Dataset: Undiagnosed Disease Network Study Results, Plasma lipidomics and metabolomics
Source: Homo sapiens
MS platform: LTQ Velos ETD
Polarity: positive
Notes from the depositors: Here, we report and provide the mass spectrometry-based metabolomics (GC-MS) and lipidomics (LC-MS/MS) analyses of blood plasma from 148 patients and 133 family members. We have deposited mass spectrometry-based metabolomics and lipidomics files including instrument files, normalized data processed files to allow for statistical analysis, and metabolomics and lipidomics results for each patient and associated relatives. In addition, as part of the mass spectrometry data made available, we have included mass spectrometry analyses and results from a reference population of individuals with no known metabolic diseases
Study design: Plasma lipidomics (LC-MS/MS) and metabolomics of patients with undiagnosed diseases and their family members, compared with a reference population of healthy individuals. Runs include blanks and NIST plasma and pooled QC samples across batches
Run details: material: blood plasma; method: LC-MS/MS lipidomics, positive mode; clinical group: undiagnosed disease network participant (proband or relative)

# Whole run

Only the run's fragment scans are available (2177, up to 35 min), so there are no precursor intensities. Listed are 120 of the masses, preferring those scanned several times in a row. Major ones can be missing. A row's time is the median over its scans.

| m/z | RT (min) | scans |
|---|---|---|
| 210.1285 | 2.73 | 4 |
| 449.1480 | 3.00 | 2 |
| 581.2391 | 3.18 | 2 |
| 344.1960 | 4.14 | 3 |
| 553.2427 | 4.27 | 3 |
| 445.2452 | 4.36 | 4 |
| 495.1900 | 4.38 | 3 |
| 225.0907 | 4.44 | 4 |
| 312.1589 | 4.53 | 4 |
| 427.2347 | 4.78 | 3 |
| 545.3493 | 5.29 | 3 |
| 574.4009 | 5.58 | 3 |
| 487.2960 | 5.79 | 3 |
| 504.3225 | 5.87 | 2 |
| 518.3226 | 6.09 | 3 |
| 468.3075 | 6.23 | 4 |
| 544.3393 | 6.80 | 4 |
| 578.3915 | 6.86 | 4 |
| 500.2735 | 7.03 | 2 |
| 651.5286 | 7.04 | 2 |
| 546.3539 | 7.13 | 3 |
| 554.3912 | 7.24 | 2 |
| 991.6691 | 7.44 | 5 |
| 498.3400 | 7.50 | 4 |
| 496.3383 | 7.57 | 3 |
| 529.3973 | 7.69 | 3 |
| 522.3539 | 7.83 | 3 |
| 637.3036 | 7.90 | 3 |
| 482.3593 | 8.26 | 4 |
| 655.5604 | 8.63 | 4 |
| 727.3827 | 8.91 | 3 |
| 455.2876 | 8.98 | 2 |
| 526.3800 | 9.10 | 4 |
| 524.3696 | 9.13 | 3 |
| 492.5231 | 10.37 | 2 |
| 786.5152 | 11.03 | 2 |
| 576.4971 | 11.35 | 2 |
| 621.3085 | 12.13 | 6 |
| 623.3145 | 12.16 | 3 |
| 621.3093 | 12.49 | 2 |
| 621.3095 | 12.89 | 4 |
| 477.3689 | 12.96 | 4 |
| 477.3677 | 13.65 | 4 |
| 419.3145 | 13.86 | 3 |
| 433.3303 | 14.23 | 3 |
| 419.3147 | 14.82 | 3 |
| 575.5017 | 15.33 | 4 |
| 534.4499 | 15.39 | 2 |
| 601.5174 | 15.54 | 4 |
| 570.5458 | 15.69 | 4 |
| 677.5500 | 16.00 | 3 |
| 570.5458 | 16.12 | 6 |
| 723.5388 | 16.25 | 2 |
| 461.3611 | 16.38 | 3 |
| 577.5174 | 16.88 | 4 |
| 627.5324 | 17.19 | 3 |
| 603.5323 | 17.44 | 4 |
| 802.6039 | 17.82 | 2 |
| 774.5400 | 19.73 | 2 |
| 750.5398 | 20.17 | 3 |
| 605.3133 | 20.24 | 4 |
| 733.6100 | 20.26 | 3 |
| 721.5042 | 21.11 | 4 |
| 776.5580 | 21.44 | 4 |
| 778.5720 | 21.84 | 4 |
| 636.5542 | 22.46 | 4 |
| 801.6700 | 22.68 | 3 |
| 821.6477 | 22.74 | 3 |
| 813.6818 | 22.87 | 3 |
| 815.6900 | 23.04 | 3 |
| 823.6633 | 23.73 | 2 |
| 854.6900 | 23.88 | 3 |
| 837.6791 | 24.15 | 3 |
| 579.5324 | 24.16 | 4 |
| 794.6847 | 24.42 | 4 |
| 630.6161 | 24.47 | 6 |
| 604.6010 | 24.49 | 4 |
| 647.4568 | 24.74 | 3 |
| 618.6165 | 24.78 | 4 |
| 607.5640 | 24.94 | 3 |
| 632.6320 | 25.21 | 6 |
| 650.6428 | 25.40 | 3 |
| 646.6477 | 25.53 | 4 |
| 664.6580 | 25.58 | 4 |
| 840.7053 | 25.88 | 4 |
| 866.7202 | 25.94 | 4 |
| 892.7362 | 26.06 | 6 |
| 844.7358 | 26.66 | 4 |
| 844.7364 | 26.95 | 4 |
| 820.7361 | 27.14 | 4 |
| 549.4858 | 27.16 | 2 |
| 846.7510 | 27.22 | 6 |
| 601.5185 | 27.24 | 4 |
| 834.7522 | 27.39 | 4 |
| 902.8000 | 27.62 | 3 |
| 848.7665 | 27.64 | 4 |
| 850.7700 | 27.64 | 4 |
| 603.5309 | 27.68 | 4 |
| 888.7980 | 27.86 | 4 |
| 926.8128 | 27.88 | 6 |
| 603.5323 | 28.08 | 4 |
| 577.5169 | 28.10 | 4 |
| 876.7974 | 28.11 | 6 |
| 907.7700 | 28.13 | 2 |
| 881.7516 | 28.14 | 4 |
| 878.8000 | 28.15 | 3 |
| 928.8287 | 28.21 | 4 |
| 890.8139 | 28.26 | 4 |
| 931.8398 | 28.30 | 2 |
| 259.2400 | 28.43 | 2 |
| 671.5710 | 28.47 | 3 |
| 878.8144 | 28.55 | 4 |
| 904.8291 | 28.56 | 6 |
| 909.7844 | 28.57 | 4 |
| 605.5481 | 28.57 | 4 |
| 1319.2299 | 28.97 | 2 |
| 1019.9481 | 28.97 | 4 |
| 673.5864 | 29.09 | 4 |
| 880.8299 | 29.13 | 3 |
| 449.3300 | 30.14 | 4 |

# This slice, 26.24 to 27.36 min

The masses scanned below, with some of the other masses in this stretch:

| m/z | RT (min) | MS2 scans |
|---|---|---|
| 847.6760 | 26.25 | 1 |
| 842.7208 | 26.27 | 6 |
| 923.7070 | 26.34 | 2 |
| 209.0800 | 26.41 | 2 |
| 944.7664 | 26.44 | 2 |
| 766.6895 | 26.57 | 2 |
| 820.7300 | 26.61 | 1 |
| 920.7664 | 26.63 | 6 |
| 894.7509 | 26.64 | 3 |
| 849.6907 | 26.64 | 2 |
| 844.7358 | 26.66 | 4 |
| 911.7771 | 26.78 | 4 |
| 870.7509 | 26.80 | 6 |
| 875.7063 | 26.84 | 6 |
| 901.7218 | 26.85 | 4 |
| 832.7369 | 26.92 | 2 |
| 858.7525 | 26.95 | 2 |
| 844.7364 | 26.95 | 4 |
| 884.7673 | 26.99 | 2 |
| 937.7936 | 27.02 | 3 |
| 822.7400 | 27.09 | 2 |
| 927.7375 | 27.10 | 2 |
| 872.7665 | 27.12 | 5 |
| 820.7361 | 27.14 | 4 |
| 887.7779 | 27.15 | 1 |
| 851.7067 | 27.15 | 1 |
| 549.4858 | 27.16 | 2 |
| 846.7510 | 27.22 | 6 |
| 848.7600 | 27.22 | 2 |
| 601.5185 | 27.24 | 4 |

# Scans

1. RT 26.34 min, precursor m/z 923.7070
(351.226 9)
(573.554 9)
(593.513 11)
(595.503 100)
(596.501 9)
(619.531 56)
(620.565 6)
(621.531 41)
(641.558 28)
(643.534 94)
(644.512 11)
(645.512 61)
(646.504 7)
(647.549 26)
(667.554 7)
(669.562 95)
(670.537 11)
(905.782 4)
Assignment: Ion formula C59H96NaO6+; adduct and structure open. A better scan would help confirm this.

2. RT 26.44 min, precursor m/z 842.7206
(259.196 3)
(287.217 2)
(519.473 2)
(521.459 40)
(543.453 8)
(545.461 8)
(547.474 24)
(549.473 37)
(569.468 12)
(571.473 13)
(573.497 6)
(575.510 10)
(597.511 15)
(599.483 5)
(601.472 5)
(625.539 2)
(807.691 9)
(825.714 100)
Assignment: Tentative composition C53H96NO6+.

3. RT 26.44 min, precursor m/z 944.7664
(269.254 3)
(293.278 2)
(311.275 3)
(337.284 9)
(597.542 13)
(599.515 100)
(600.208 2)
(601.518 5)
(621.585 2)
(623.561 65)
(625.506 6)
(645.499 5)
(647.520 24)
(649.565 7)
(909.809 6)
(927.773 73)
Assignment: Tentative composition C61H102NO6+.
Annotated peaks:
- 597.542 = C37H73O5+
- 599.515 = C43H67O+
- 623.561 = C39H75O5+
- 647.520 = C40H71O6+

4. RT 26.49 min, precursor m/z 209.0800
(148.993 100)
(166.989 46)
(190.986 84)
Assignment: Reads as inorganic or metal-containing ion. A better scan would help confirm this.

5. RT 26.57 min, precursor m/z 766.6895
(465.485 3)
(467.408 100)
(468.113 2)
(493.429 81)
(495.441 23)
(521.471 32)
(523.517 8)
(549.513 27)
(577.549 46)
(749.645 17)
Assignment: C47H92NO6+; most likely C47H88O6 as [M+NH4]+. No structure assigned.

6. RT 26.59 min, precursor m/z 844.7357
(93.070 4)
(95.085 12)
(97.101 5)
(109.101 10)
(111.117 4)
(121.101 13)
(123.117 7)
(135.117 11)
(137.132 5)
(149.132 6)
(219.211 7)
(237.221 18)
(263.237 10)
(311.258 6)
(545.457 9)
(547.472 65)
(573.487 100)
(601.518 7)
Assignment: Level 3: TG 50:4 | C53H94O6 | [M+NH4]+. Only the total of carbons and double bonds is known.
Annotated peaks:
- 95.085 = C7H11+
- 97.101 = C7H13+
- 109.101 = C8H13+
- 111.117 = C8H15+
- 121.101 = C9H13+
- 123.117 = C9H15+
- 135.117 = C10H15+
- 137.132 = C10H17+
- 149.132 = C11H17+
- 219.211 = C16H27+
- 237.221 = C16H29O+
- 263.237 = C18H31O+
- 311.258 = C19H35O3+
- 545.457 = C35H61O4+
- 547.472 = C35H63O4+
- 573.487 = C37H65O4+
- 601.518 = C39H69O4+

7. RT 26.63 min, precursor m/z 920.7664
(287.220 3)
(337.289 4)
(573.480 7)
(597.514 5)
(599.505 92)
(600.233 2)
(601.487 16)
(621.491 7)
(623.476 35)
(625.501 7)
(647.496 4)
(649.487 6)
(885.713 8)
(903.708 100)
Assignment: Tentative composition C59H102NO6+. A better scan would help confirm this. Some main peaks are unassigned, so the spectrum may be mixed.

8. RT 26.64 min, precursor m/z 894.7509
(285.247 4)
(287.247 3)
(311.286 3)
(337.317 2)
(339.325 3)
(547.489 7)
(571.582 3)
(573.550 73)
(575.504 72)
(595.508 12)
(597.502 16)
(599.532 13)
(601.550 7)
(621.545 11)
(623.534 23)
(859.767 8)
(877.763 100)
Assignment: Ion formula C57H100NO6+; adduct and structure open. A better scan would help confirm this.

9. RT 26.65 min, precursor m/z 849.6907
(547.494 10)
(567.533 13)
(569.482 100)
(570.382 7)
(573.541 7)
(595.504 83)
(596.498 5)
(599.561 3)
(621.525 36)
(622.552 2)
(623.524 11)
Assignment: Comes out with scan 6, and together they fit one molecule, C53H94O6, as [M+NH4]+ there and [M+Na]+ here. That would make the ion C53H94NaO6+.
Annotated peaks:
- 547.494 = C32H67O6+
- 567.533 = C36H71O4+
- 595.504 = C38H68NaO3+
- 621.525 = C42H69O3+
- 623.524 = C38H71O6+

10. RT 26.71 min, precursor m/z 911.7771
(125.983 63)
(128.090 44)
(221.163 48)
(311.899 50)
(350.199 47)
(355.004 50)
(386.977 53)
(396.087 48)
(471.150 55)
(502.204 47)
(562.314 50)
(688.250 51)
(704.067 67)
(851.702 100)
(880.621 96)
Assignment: Tentative composition C57H103N2O6+. Another ion of the same compound would help confirm this.

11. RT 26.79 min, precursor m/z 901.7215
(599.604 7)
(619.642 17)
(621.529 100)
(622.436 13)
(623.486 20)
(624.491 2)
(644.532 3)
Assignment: Ion formula C57H98NaO6+; adduct and structure open. A better scan would help confirm this.

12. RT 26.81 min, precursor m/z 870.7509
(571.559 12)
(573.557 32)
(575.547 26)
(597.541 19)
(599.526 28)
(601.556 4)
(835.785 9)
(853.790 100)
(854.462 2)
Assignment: Tentative composition C55H100NO6+. Some main peaks are unassigned, so the spectrum may be mixed.

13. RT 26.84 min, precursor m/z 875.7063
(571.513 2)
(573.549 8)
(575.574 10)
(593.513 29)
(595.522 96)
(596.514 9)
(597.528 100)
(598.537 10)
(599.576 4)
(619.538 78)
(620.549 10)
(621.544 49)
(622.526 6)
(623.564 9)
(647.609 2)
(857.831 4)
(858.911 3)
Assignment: Ion formula C55H96NaO6+; adduct and structure open. A better scan would help confirm this.
Annotated peaks:
- 620.549 = C41H73NaO2+•

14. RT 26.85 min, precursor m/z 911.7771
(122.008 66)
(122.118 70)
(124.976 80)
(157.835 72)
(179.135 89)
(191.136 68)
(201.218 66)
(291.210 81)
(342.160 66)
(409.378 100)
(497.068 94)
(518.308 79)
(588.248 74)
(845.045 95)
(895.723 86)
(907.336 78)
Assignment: Tentative composition C57H103N2O6+. Another ion of the same compound would help confirm this.

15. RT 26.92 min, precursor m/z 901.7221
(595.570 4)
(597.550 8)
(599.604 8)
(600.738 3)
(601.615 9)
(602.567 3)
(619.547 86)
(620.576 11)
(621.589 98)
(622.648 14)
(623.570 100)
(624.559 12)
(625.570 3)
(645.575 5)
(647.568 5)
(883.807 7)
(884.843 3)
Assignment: Ion formula C57H98NaO6+; adduct and structure open. A better scan would help confirm this.

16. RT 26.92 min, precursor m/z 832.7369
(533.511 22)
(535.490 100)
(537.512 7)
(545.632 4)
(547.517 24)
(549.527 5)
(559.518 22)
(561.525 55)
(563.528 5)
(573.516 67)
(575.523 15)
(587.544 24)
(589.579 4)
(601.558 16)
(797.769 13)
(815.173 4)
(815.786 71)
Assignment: Ion formula C52H98NO6+; adduct and structure open. A better scan would help confirm this.

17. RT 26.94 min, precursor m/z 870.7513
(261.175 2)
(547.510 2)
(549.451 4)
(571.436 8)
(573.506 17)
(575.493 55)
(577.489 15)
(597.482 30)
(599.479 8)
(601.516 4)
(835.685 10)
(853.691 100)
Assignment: Tentative composition C55H100NO6+. Some main peaks are unassigned, so the spectrum may be mixed.

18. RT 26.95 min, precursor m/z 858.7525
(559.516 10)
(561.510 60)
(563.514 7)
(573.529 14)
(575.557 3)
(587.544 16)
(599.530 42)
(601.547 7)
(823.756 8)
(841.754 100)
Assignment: Tentative composition C54H100NO6+.

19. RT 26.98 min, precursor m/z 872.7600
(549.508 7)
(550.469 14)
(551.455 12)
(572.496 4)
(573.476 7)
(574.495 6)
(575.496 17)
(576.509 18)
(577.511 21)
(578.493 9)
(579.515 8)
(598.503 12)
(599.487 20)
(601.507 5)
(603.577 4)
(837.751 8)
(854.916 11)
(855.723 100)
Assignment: Ion formula C55H100NO6+; adduct and structure open. What was isolated is the M+2 isotope of that ion.

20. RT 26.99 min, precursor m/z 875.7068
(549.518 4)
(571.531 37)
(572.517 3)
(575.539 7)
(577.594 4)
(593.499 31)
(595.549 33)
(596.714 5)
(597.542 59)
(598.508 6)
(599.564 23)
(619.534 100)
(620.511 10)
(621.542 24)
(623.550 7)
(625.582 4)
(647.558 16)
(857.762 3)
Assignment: Ion formula C55H96NaO6+; adduct and structure open. A better scan would help confirm this.

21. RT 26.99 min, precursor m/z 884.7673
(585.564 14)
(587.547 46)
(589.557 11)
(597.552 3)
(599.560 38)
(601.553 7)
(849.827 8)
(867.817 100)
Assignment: Tentative composition C56H102NO6+.

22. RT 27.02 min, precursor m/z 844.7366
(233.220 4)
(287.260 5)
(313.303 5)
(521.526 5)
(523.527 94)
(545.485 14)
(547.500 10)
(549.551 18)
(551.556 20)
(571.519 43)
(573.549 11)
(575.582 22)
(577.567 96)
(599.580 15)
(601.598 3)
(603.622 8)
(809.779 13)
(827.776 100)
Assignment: Ion formula C53H98NO6+; adduct and structure open. A better scan would help confirm this.

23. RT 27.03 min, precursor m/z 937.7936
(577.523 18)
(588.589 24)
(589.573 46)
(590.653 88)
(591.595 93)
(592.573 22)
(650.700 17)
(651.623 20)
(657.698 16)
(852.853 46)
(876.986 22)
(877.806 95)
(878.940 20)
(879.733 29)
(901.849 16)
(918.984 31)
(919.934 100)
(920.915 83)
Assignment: Tentative composition C59H105N2O6+. Another ion of the same compound would help confirm this.

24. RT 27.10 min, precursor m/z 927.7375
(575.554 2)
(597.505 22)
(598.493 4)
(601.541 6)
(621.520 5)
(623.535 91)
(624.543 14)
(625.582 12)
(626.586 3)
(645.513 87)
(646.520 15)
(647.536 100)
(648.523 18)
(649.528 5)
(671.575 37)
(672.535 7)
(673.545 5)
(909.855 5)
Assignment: C59H100NaO6+; most likely C59H100O6 as [M+Na]+. No structure assigned. Likely class: Glycerolipids. A better scan would help confirm this.
Annotated peaks:
- 601.541 = C36H73O6+
- 621.520 = C40H70NaO3+
- 623.535 = C40H72NaO3+
- 624.543 = C40H73NaO3+•

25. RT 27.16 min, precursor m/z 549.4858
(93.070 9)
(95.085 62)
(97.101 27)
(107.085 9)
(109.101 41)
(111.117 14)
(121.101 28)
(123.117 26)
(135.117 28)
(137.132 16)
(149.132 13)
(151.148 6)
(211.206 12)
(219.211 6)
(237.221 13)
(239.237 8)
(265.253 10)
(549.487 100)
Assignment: Ion formula C35H65O4+; adduct and structure open.
Annotated peaks:
- 93.070 = C7H9+
- 95.085 = C7H11+
- 97.101 = C7H13+
- 107.085 = C8H11+
- 109.101 = C8H13+
- 111.117 = C8H15+
- 121.101 = C9H13+
- 123.117 = C9H15+
- 135.117 = C10H15+
- 137.132 = C10H17+
- 149.132 = C11H17+
- 151.148 = C11H19+
- 211.206 = C14H27O+
- 219.211 = C16H27+
- 237.221 = C16H29O+
- 239.237 = C16H31O+
- 265.253 = C18H33O+
- 549.487 = precursor

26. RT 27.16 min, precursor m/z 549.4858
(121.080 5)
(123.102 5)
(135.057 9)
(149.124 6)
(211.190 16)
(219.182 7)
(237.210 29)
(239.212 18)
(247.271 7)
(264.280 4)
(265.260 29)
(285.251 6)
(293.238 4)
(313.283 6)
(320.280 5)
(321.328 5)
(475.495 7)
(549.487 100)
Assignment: Ion formula C35H65O4+; adduct and structure open. A better scan would help confirm this.

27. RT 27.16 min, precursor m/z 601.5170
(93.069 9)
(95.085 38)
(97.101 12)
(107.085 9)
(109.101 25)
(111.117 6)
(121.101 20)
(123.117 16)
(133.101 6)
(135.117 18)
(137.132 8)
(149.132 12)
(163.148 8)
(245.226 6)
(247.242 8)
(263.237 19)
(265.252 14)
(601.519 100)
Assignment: Tentative composition C39H69O4+.
Annotated peaks:
- 93.069 = C7H9+
- 95.085 = C7H11+
- 97.101 = C7H13+
- 107.085 = C8H11+
- 109.101 = C8H13+
- 111.117 = C8H15+
- 121.101 = C9H13+
- 123.117 = C9H15+
- 133.101 = C10H13+
- 135.117 = C10H15+
- 137.132 = C10H17+
- 149.132 = C11H17+
- 163.148 = C12H19+
- 245.226 = C18H29+
- 247.242 = C18H31+
- 263.237 = C18H31O+
- 265.252 = C18H33O+
- 601.519 = precursor

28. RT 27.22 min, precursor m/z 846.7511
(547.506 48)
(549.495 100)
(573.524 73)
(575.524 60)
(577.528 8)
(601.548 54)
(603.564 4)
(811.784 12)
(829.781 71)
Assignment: Tentative composition C53H100NO6+.

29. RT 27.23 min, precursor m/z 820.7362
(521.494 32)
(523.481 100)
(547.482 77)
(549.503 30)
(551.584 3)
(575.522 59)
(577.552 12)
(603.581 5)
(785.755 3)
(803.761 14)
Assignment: Ion formula C51H98NO6+; adduct and structure open. A better scan would help confirm this.
Annotated peaks:
- 521.494 = C34H65O3+
- 575.522 = C34H71O6+
- 577.552 = C38H73O3+

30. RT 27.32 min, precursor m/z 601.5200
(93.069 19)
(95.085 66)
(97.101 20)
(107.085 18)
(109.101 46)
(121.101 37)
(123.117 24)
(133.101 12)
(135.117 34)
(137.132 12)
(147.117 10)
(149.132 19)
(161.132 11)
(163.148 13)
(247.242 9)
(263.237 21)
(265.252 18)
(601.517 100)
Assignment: C39H69O4+; most likely C39H70O5 as [M+H-H2O]+. No structure assigned.
Annotated peaks:
- 93.069 = C7H9+
- 95.085 = C7H11+
- 97.101 = C7H13+
- 107.085 = C8H11+
- 109.101 = C8H13+
- 121.101 = C9H13+
- 123.117 = C9H15+
- 133.101 = C10H13+
- 135.117 = C10H15+
- 137.132 = C10H17+
- 147.117 = C11H15+
- 149.132 = C11H17+
- 161.132 = C12H17+
- 163.148 = C12H19+
- 247.242 = C18H31+
- 263.237 = C18H31O+
- 265.252 = C18H33O+
- 601.517 = precursor

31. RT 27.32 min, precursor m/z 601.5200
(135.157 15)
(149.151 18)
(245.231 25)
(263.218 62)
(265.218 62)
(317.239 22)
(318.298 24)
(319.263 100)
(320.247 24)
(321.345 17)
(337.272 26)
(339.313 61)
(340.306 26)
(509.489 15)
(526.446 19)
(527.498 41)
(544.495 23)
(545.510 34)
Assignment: Tentative composition C39H69O4+. A better scan would help confirm this.

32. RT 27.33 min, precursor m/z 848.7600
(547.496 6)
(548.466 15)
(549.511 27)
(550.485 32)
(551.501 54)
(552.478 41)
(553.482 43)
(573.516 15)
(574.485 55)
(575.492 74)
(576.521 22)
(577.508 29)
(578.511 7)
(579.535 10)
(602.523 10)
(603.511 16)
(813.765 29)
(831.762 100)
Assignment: Tentative composition C53H100NO6+. What was isolated is the M+2 isotope of that ion.

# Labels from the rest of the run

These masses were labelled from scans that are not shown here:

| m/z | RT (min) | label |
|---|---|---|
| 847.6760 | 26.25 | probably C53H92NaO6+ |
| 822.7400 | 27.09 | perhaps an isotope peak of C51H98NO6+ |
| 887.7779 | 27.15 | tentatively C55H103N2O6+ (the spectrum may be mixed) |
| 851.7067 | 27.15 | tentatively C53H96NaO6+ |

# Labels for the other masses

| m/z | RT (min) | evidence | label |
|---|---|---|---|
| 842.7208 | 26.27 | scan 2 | tentatively C53H96NO6+ |
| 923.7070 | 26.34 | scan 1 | probably C59H96NaO6+ |
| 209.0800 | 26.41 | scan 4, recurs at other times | probably an inorganic or metal-containing ion (perhaps background, or a peak's tail) |
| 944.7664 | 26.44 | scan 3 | tentatively C61H102NO6+ |
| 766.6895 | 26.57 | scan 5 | probably C47H88O6 [M+NH4]+ |
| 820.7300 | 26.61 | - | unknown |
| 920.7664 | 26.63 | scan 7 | tentatively C59H102NO6+ (the spectrum may be mixed) |
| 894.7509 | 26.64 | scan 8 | probably C57H100NO6+ |
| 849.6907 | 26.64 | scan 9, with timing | probably [M+Na]+ of the molecule that gives 844.7358 (TG 50:4) |
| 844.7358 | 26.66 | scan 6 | TG 50:4, C53H94O6 [M+NH4]+ |
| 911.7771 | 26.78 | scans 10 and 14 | tentatively C57H103N2O6+ |
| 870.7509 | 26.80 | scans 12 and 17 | tentatively C55H100NO6+ (the spectrum may be mixed) |
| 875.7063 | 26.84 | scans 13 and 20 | probably C55H96NaO6+ |
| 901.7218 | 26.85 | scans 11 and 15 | probably C57H98NaO6+ |
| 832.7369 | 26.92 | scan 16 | probably C52H98NO6+ |
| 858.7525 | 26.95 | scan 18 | tentatively C54H100NO6+ |
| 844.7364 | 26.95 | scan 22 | probably C53H98NO6+ |
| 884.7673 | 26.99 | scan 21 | tentatively C56H102NO6+ |
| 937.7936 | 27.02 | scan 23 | tentatively C59H105N2O6+ |
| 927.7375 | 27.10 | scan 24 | probably C59H100O6 [M+Na]+ |
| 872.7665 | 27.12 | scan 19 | perhaps an isotope peak of C55H100NO6+ |
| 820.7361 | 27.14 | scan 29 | probably C51H98NO6+ |
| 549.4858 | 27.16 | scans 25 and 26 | C35H65O4+ |
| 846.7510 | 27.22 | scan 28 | tentatively C53H100NO6+ |
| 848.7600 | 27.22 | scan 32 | perhaps an isotope peak of C53H100NO6+ |
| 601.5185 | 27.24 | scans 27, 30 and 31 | probably C39H70O5 [M+H-H2O]+ |

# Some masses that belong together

- At 26.66 min, 2 masses probably come from one molecule, TG 50:4 (C53H94O6): 844.7358 [M+NH4]+ and 849.6907 [M+Na]+.